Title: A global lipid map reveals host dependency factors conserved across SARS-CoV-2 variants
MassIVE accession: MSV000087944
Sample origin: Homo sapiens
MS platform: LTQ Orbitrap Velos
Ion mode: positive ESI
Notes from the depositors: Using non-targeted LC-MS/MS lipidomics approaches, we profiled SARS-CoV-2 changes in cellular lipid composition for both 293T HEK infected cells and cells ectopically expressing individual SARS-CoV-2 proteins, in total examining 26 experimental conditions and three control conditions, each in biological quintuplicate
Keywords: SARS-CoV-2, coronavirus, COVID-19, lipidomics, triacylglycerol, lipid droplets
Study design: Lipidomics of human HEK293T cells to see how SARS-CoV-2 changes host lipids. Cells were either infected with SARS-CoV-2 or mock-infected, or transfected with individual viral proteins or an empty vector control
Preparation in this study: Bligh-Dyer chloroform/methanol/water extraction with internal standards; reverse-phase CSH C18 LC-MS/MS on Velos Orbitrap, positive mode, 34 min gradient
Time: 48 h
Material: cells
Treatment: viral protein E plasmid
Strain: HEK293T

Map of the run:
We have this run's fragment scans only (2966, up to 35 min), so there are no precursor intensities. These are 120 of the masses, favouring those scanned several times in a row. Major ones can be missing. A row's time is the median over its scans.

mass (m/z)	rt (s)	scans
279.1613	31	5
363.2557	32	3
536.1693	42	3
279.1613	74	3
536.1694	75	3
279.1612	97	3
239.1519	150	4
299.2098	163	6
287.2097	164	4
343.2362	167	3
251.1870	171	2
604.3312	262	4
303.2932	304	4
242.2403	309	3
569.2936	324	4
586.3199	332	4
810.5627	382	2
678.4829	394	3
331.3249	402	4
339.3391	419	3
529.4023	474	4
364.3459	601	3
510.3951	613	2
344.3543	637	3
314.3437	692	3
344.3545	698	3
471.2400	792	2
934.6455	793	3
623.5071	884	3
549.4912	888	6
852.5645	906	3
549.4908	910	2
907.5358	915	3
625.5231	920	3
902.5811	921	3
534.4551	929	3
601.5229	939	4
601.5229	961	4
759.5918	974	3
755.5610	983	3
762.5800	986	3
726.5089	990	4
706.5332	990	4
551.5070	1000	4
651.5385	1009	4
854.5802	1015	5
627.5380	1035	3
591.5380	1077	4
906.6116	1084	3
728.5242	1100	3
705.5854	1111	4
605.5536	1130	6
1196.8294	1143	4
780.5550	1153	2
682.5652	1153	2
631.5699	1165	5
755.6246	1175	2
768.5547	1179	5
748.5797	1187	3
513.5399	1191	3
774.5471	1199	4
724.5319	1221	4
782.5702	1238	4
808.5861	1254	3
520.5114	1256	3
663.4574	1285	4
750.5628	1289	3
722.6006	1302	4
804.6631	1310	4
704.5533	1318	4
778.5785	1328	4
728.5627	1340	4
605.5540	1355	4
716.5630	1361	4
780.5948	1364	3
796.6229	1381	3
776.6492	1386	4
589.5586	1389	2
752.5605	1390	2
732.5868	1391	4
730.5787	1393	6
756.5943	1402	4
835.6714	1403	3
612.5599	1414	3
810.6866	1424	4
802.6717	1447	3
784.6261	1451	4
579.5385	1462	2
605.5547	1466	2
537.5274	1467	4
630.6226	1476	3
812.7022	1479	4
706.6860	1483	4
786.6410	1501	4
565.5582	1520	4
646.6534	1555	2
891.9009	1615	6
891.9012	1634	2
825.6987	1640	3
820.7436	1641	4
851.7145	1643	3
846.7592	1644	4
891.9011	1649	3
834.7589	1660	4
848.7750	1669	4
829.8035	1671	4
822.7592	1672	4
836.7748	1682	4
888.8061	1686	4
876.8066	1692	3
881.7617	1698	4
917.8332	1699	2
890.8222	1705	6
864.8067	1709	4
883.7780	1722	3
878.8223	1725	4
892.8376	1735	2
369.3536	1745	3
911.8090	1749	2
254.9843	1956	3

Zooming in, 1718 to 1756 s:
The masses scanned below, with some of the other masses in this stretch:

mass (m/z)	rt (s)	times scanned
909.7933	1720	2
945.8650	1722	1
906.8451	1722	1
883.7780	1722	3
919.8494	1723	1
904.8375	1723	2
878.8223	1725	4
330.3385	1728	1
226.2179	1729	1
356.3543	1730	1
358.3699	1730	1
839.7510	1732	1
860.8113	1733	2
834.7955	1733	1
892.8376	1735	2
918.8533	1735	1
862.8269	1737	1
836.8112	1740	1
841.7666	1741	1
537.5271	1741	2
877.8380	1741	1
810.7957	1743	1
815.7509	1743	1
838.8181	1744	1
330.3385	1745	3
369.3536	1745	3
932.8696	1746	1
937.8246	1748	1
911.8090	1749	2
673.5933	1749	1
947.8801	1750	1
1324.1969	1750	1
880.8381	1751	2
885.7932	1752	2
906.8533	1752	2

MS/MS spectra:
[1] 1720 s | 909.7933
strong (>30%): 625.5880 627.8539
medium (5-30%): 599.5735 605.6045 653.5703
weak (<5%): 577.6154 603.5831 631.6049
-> Ion formula C57H106NaO6+; adduct and structure open. This scan alone may not settle the call.

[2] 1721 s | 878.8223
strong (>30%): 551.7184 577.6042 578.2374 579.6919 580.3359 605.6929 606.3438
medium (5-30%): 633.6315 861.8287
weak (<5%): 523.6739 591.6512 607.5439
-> Ion formula probably C55H108NO6+.

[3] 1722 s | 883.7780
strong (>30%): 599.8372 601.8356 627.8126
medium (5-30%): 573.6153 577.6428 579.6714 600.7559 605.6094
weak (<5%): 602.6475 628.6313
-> Ion formula C55H104NaO6+; adduct and structure open. This scan alone may not settle the call. Much of the strong signal is not assigned to this ion.

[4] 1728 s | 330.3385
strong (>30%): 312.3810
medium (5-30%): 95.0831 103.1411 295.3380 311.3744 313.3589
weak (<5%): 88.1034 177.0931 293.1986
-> Ion formula probably C20H44NO2+. Much of the strong signal is not assigned to this ion.

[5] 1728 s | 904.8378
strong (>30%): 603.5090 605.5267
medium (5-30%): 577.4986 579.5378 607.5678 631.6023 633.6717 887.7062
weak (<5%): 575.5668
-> Ion formula C57H110NO6+; adduct and structure open. Much of the strong signal is not assigned to this ion.

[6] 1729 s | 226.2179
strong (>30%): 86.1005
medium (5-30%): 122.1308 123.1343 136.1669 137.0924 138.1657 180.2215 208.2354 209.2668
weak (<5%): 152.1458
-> Ion formula probably C14H28NO+. This scan alone may not settle the call. Much of the strong signal is not assigned to this ion.

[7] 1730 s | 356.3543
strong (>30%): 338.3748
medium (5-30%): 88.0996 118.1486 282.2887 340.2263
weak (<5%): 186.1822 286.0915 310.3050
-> Ion formula C22H46NO2+; adduct and structure open. Much of the strong signal is not assigned to this ion.

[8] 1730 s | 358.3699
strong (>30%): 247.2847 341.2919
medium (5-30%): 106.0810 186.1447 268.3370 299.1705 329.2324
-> Ion formula probably C22H48NO2+.

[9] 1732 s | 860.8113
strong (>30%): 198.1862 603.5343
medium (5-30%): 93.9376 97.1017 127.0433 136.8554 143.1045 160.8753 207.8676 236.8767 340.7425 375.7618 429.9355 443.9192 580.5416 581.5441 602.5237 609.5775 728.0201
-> Ion formula probably C55H106NO5+. Confidence 0.65.
Fragment ions: 97.1017 = C7H13+ | 198.1862 = C12H24NO+

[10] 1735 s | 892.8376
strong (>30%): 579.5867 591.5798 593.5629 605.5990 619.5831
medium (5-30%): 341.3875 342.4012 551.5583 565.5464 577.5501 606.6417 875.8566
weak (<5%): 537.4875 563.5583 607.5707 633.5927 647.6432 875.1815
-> Ion formula probably C56H110NO6+.

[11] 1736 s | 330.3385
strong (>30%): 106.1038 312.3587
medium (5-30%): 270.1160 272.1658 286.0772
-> Ion formula probably C20H44NO2+. Much of the strong signal is not assigned to this ion.

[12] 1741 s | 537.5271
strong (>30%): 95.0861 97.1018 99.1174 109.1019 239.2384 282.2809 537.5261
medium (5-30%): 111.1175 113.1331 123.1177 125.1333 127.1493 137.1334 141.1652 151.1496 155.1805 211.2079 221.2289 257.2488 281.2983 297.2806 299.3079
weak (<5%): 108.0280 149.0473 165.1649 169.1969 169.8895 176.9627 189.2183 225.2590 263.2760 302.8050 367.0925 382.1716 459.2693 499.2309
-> Ranked ion formulas (unconfirmed): C35H69O3+ 0.64. If right, neutral C35H68O3, [M+H]+. Under C35H69O3+: fragments: 297.2806 C19H37O2+, 257.2488 C16H33O2+, 239.2384 C16H31O+, 225.2590 C16H33+, 169.1969 C12H25+, 165.1649 C12H21+, 155.1805 C11H23+, 151.1496 C11H19+, 141.1652 C10H21+, 137.1334 C10H17+, 127.1493 C9H19+, 125.1333 C9H17+, 123.1177 C9H15+, 113.1331 C8H17+, 111.1175 C8H15+, 109.1019 C8H13+, 99.1174 C7H15+, 97.1018 C7H13+, 95.0861 C7H11+. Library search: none.

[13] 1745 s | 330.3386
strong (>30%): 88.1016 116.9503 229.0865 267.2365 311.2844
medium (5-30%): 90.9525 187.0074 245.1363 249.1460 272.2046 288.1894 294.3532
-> Ion formula C20H44NO2+; adduct and structure open. Much of the strong signal is not assigned to this ion.

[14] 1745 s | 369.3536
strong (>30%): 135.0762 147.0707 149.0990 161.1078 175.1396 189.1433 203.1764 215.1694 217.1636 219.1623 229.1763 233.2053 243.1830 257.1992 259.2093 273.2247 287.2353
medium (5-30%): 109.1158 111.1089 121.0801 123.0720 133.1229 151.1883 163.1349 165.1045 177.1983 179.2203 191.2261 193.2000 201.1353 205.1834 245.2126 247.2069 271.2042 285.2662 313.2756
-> Ion formula probably C27H45+. This scan alone may not settle the call. Much of the strong signal is not assigned to this ion.

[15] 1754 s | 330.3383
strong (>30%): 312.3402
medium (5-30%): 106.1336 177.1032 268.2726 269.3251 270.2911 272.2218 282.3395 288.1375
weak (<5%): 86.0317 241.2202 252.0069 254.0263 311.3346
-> Ion formula probably C20H44NO2+. Much of the strong signal is not assigned to this ion.

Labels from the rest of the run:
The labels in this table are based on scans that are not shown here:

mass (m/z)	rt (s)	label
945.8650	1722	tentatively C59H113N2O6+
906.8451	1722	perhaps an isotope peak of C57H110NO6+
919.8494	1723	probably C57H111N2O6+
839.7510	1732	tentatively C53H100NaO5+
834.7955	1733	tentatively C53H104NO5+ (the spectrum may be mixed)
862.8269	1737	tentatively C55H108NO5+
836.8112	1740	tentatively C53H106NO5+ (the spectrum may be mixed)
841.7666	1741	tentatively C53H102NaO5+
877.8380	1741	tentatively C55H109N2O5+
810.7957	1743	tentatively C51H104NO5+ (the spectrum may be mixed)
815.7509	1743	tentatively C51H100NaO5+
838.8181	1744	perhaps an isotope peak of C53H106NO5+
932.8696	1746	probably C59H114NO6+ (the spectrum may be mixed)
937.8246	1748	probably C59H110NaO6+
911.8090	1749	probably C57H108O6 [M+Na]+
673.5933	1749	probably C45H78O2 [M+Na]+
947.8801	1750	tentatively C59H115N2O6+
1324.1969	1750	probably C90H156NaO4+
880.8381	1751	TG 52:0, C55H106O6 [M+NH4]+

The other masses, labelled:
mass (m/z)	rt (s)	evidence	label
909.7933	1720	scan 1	probably C57H106NaO6+
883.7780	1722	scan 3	probably C55H104NaO6+ (the spectrum may be mixed)
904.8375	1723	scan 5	probably C57H110NO6+ (the spectrum may be mixed)
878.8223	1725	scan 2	tentatively C55H108NO6+
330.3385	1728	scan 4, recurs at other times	tentatively C20H44NO2+ (the spectrum may be mixed) (perhaps background, or a peak's tail)
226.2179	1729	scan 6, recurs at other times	tentatively C14H28NO+ (the spectrum may be mixed) (perhaps background, or a peak's tail)
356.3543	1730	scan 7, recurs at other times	probably C22H46NO2+ (the spectrum may be mixed) (perhaps background, or a peak's tail)
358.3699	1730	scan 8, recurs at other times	tentatively C22H48NO2+ (perhaps background, or a peak's tail)
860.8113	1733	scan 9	tentatively C55H106NO5+
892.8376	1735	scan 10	tentatively C56H110NO6+
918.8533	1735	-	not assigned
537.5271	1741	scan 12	not assigned
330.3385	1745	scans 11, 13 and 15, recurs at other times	tentatively C20H44NO2+ (the spectrum may be mixed) (perhaps background, or a peak's tail)
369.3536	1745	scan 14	tentatively C27H45+ (the spectrum may be mixed)
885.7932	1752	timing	probably [M+Na]+ of the molecule that gives 880.8381 (TG 52:0)
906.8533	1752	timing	probably [M+NH4]+ of the molecule that gives 911.8090 (C57H108O6)

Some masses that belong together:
- At 1749 s, 2 masses probably come from one molecule, C57H108O6: 911.8090 [M+Na]+ and 906.8533 [M+NH4]+.
- At 1751 s, 2 masses probably come from one molecule, TG 52:0 (C55H106O6): 880.8381 [M+NH4]+ and 885.7932 [M+Na]+.